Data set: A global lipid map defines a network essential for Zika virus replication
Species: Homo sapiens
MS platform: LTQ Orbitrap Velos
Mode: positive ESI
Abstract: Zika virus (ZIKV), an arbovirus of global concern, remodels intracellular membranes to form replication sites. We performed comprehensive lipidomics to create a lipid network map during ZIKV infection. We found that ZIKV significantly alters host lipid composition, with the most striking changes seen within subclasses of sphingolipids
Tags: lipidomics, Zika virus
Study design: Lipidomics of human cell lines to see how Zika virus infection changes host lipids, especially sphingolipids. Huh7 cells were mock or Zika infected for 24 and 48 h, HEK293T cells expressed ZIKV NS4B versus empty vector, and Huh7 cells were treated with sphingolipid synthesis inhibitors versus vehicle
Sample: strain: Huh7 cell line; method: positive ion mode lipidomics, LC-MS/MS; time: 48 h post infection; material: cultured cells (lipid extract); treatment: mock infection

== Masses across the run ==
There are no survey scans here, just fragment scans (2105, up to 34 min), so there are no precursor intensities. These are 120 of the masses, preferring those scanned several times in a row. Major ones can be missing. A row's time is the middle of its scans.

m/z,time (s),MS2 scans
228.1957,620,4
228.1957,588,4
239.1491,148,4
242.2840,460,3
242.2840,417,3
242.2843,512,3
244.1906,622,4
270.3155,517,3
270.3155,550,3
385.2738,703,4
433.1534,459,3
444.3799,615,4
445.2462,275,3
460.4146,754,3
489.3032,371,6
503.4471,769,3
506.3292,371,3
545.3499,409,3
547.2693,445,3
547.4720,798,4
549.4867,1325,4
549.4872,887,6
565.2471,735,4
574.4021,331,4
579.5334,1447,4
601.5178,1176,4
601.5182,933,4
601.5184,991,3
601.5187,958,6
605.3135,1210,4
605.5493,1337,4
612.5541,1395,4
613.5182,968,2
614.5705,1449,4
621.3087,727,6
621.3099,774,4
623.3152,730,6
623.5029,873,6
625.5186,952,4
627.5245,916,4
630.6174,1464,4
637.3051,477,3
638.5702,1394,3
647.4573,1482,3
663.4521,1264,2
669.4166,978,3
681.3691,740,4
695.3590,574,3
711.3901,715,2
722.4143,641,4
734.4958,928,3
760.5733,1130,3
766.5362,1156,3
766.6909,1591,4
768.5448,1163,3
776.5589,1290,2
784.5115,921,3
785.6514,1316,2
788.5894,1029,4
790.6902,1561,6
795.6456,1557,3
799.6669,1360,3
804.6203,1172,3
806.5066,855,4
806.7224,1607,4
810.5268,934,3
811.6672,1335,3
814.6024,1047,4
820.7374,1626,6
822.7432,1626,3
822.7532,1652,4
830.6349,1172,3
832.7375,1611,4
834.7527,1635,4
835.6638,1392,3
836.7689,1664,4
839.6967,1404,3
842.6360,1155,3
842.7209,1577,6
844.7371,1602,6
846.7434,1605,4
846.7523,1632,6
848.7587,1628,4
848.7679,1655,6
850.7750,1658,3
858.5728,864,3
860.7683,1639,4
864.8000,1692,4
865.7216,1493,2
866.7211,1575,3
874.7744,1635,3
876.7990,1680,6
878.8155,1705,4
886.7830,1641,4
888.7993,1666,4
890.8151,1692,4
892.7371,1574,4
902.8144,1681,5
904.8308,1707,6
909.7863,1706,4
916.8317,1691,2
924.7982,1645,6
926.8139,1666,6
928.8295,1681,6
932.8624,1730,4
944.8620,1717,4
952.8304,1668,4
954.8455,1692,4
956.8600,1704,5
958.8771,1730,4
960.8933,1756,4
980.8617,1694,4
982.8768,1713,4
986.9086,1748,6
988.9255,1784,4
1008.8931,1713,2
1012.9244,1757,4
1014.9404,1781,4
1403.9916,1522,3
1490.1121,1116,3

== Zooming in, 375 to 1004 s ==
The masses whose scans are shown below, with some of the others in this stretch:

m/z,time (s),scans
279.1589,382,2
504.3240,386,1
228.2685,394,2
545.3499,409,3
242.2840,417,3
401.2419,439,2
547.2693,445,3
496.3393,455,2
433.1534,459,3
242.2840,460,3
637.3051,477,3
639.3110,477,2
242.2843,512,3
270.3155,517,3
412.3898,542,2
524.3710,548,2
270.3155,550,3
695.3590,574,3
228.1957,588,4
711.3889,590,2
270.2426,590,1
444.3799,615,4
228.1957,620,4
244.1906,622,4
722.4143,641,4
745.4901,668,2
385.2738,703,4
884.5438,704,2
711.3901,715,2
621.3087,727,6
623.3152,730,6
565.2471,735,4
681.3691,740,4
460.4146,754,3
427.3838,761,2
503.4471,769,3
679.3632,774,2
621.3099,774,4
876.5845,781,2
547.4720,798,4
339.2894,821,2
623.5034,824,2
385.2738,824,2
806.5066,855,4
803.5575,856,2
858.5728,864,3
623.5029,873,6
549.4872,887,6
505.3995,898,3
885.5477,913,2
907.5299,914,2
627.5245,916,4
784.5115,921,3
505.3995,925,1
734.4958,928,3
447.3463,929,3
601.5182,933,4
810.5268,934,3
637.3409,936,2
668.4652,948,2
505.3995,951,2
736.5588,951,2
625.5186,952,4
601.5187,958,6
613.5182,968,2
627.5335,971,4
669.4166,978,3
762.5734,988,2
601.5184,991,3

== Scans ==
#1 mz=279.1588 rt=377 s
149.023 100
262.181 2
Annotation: C16H23O4+; most likely C16H22O4 as [M+H]+. No structure assigned. Class: Benzene and substituted derivatives. A better scan would help confirm this.
Fragment ions: 149.023: C8H5O3+
Structure candidates for C16H22O4 [M+H]+, most likely first: Dibutyl phthalate, CCCCOC(=O)c1ccccc1C(=O)OCCCC (0.25); Diisobutyl phthalate, CC(C)COC(=O)c1ccccc1C(=O)OCC(C)C (0.06); Octyl hydrogen phthalate, CCCCCCCCOC(=O)c1ccccc1C(=O)O (0.05); not listed (0.64)

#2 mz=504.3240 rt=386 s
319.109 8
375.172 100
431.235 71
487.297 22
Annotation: Ion formula probably C29H47NO4P+.
Fragment ions: 487.297: C29H44O4P+ loss of NH3; 431.235: C25H36O4P+ loss of C4H11N; 375.172: C21H28O4P+; 319.109: C17H20O4P+
Structure candidates for C29H43O4P [M+NH4]+, most likely first: CC(C)(C)c1cc2c(c(C(C)(C)C)c1)OP(=O)(O)Oc1c(cc(C(C)(C)C)cc1C(C)(C)C)C2 (0.47); not listed (0.53)

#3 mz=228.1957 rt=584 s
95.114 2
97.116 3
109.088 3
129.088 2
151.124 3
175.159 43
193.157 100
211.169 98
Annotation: The ion is C13H26NO2+. A better scan would help confirm this.

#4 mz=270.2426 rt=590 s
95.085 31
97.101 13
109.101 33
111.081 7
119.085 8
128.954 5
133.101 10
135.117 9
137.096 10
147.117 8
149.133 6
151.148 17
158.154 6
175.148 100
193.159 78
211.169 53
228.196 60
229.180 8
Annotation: The ion is C16H32NO2+.
Fragment ions: 228.196: C13H26NO2+ loss of C3H6; 211.169: C13H23O2+ loss of C3H9N; 193.159: C13H21O+; 175.148: C13H19+; 158.154: C9H20NO+; 151.148: C11H19+; 147.117: C11H15+; 137.096: C9H13O+; 135.117: C10H15+; 133.101: C10H13+; 119.085: C9H11+; 111.081: C7H11O+; 109.101: C8H13+; 97.101: C7H13+; 95.085: C7H11+

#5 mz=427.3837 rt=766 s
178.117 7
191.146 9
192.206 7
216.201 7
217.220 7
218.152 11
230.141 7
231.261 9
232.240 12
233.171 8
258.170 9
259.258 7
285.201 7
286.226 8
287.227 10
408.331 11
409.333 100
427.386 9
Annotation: Ion formula probably C30H49O+. What was isolated is the M+2 isotope of that ion.

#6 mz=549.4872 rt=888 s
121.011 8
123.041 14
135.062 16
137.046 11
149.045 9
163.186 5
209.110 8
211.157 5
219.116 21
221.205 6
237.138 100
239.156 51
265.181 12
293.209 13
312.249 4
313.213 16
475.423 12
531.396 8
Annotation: The ion is C35H65O4+. A better scan would help confirm this.

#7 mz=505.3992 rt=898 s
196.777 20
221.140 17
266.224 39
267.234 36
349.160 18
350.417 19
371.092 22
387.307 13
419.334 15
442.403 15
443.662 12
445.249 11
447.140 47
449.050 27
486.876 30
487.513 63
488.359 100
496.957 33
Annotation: Ion formula probably C30H53N2O4+. A better scan would help confirm this.

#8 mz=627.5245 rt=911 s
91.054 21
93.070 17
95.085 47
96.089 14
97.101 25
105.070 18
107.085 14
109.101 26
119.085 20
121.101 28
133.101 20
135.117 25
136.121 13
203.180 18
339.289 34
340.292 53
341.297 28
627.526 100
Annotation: Ion formula probably C41H69O4+. What was isolated is the M+2 isotope of that ion.

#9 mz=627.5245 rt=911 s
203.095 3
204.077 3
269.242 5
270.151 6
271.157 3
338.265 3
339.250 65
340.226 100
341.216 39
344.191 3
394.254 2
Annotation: Ion formula probably C41H69O4+. What was isolated is the M+2 isotope of that ion.

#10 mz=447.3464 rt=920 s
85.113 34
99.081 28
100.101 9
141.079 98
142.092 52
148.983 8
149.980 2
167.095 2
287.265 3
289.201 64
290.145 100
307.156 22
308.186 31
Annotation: Ion formula probably C28H47O4+. Much of the strong signal is not assigned to this ion.

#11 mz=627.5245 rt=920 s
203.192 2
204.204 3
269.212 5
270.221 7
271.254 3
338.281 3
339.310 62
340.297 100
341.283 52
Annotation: Ion formula probably C41H69O4+.

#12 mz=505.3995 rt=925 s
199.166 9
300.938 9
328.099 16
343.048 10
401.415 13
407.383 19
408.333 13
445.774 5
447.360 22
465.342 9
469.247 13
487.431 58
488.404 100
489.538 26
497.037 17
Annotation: Ion formula probably C30H53N2O4+. A better scan would help confirm this. Much of the strong signal is not assigned to this ion.

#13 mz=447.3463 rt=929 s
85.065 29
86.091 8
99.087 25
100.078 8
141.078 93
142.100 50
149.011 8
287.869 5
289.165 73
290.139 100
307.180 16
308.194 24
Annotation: Ion formula probably C28H47O4+. A better scan would help confirm this. Much of the strong signal is not assigned to this ion.

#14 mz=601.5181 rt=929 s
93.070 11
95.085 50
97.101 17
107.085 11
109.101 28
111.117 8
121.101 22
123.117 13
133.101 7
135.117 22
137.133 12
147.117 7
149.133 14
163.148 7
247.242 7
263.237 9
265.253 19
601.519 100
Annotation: C39H69O4+; most likely C39H70O5 as [M+H-H2O]+. No structure assigned.
Fragment ions: 601.519: C39H69O4+ (precursor); 265.253: C18H33O+; 263.237: C18H31O+; 247.242: C18H31+; 163.148: C12H19+; 149.133: C11H17+; 147.117: C11H15+; 137.133: C10H17+; 135.117: C10H15+; 133.101: C10H13+; 123.117: C9H15+; 121.101: C9H13+; 111.117: C8H15+; 109.101: C8H13+; 107.085: C8H11+; 97.101: C7H13+; 95.085: C7H11+; 93.070: C7H9+

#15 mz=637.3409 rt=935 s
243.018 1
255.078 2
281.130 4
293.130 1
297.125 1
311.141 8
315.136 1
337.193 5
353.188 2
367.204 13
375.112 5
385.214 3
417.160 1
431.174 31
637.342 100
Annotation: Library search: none. Tentative formulas, best first: C34H55O7P2+ 0.56. If right, neutral C34H54O7P2, [M+H]+. Assuming C34H55O7P2+: fragments: 431.174 C20H33O6P2+, 375.112 C16H25O6P2+, 367.204 C20H32O4P+, 353.188 C19H30O4P+, 337.193 C19H30O3P+, 311.141 C16H24O4P+, 281.130 C15H22O3P+, 255.078 C12H16O4P+.

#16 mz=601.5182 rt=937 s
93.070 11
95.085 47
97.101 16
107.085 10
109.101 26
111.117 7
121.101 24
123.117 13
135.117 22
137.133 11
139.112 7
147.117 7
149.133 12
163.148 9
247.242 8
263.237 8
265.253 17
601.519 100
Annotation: C39H69O4+; most likely C39H70O5 as [M+H-H2O]+. No structure assigned.
Fragment ions: 601.519: C39H69O4+ (precursor); 265.253: C18H33O+; 263.237: C18H31O+; 247.242: C18H31+; 163.148: C12H19+; 149.133: C11H17+; 147.117: C11H15+; 139.112: C9H15O+; 137.133: C10H17+; 135.117: C10H15+; 123.117: C9H15+; 121.101: C9H13+; 111.117: C8H15+; 109.101: C8H13+; 107.085: C8H11+; 97.101: C7H13+; 95.085: C7H11+; 93.070: C7H9+

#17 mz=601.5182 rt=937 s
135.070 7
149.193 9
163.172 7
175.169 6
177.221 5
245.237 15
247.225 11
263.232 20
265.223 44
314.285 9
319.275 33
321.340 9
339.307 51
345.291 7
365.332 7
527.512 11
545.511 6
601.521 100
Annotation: Ion formula probably C39H69O4+. A better scan would help confirm this.

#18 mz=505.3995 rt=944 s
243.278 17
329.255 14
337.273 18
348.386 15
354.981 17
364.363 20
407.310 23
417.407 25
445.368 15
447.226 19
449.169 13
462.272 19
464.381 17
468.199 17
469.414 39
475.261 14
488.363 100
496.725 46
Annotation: Ion formula probably C30H53N2O4+. A better scan would help confirm this.

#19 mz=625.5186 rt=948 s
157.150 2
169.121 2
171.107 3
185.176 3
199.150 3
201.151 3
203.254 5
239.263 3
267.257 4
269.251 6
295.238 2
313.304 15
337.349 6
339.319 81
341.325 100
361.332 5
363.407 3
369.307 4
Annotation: The ion is C41H69O4+. A better scan would help confirm this. Much of the strong signal is not assigned to this ion.

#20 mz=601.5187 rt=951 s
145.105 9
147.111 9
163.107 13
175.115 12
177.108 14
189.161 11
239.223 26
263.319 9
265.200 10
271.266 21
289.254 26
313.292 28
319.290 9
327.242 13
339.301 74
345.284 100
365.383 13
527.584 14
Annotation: The ion is C39H69O4+. A better scan would help confirm this. Much of the strong signal is not assigned to this ion.

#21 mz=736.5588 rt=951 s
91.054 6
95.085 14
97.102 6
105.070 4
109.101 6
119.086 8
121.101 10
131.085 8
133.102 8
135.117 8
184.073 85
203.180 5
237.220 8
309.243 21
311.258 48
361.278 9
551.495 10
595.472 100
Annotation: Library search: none. Formula: undetermined. Low-mass fragments fit 135.117 C10H15+, 133.102 C10H13+, 131.085 C10H11+, 121.101 C9H13+, 119.086 C9H11+, 109.101 C8H13+, 97.102 C7H13+, 95.085 C7H11+, 91.054 C7H7+.

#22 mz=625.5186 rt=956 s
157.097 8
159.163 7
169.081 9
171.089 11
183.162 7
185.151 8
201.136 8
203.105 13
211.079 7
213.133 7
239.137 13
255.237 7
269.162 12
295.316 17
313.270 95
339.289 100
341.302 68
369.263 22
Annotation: The ion is C41H69O4+. A better scan would help confirm this.

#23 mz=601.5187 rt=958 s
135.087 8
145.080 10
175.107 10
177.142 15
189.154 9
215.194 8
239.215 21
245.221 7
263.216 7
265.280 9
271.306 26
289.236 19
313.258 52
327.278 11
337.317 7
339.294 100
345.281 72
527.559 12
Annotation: Ion formula probably C39H69O4+. Much of the strong signal is not assigned to this ion.

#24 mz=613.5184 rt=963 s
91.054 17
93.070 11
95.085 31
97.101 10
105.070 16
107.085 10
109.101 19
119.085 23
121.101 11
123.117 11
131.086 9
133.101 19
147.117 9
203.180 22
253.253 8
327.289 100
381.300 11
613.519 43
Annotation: Ion formula probably C40H69O4+.
Fragment ions: 613.519: C40H69O4+ (precursor); 381.300: C23H41O4+; 327.289: C20H39O3+; 253.253: C17H33O+; 203.180: C15H23+; 147.117: C11H15+; 133.101: C10H13+; 131.086: C10H11+; 123.117: C9H15+; 121.101: C9H13+; 119.085: C9H11+; 109.101: C8H13+; 107.085: C8H11+; 105.070: C8H9+; 97.101: C7H13+; 95.085: C7H11+; 93.070: C7H9+; 91.054: C7H7+

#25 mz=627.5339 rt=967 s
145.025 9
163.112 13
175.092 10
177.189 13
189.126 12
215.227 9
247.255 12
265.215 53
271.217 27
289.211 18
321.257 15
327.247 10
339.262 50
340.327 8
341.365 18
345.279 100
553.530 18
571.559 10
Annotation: The ion is C41H71O4+.

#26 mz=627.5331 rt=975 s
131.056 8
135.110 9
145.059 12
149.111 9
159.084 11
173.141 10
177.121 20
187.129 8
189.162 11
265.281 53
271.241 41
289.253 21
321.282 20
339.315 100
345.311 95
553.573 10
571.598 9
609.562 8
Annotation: Ion formula probably C41H71O4+. Much of the strong signal is not assigned to this ion.

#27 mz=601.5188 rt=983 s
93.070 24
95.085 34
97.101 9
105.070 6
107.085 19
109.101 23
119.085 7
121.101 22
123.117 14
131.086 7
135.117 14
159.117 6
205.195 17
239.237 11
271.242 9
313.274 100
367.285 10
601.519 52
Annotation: Ion formula probably C39H69O4+.
Fragment ions: 601.519: C39H69O4+ (precursor); 367.285: C22H39O4+; 313.274: C19H37O3+; 271.242: C20H31+; 239.237: C16H31O+; 205.195: C15H25+; 159.117: C12H15+; 135.117: C10H15+; 131.086: C10H11+; 123.117: C9H15+; 121.101: C9H13+; 119.085: C9H11+; 109.101: C8H13+; 107.085: C8H11+; 105.070: C8H9+; 97.101: C7H13+; 95.085: C7H11+; 93.070: C7H9+

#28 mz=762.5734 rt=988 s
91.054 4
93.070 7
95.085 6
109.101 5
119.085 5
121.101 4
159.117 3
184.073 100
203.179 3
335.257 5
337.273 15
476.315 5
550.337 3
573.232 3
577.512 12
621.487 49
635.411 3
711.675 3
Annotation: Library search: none. Formula: undetermined. Low-mass fragments fit 95.085 C7H11+, 93.070 C7H9+.

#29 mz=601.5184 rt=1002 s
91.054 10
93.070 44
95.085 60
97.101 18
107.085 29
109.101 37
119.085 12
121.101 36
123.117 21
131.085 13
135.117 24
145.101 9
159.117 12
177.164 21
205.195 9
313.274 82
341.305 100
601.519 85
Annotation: Ion formula probably C39H69O4+.
Fragment ions: 601.519: C39H69O4+ (precursor); 341.305: C21H41O3+; 313.274: C19H37O3+; 205.195: C15H25+; 177.164: C13H21+; 159.117: C12H15+; 145.101: C11H13+; 135.117: C10H15+; 131.085: C10H11+; 123.117: C9H15+; 121.101: C9H13+; 119.085: C9H11+; 109.101: C8H13+; 107.085: C8H11+; 97.101: C7H13+; 95.085: C7H11+; 93.070: C7H9+; 91.054: C7H7+

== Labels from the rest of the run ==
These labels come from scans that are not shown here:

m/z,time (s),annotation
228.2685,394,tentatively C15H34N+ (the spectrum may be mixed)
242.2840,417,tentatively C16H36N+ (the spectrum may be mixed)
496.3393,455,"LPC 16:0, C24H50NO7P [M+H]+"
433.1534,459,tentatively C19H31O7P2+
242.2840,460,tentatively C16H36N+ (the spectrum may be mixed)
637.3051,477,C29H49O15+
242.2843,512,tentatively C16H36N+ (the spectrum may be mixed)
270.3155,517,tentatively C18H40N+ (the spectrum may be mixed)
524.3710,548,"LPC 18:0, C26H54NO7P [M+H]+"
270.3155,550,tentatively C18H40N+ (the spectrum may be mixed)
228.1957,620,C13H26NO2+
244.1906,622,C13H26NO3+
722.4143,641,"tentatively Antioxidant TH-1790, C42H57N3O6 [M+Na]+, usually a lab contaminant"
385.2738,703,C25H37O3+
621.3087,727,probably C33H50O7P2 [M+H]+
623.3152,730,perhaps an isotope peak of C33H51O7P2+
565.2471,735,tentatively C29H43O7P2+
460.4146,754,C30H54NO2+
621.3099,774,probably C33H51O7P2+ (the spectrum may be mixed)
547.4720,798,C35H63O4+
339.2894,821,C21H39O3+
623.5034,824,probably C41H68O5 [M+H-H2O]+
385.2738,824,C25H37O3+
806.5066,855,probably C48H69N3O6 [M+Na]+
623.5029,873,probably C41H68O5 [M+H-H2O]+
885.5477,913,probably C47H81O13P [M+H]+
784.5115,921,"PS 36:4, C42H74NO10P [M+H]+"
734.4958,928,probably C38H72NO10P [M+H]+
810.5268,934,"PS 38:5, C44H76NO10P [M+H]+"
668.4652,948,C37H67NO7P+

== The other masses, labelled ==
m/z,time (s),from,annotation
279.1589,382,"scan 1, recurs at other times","probably C16H22O4 [M+H]+ (perhaps background, or a peak's tail)"
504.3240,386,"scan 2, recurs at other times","tentatively C29H47NO4P+ (perhaps background, or a peak's tail)"
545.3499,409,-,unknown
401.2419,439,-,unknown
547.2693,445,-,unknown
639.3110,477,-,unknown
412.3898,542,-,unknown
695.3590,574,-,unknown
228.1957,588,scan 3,probably C13H26NO2+
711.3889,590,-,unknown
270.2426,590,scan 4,C16H32NO2+
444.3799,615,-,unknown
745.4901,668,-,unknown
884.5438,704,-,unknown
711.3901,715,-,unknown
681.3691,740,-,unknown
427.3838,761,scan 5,perhaps an isotope peak of C30H49O+
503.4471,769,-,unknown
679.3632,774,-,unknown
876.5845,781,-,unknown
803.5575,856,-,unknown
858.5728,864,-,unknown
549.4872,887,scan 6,probably C35H65O4+
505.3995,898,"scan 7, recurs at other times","tentatively C30H53N2O4+ (perhaps background, or a peak's tail)"
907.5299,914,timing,probably [M+Na]+ of the molecule that gives 885.5477 (C47H81O13P)
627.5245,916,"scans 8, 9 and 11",perhaps an isotope peak of C41H69O4+
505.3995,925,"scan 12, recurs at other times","tentatively C30H53N2O4+ (the spectrum may be mixed) (perhaps background, or a peak's tail)"
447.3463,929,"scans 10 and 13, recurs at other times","tentatively C28H47O4+ (the spectrum may be mixed) (perhaps background, or a peak's tail)"
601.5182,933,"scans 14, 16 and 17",probably C39H70O5 [M+H-H2O]+
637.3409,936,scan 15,unknown
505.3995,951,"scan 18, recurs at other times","tentatively C30H53N2O4+ (perhaps background, or a peak's tail)"
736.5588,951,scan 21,unknown
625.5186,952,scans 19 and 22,probably C41H69O4+ (the spectrum may be mixed)
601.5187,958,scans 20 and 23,probably C39H69O4+ (the spectrum may be mixed)
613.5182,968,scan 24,tentatively C40H69O4+
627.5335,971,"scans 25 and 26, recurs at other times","probably C41H71O4+ (perhaps background, or a peak's tail)"
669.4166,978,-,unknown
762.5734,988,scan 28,unknown
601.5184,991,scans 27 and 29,tentatively C39H69O4+

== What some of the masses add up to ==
- At 913 s, 2 masses probably come from one molecule, C47H81O13P: 885.5477 [M+H]+ and 907.5299 [M+Na]+.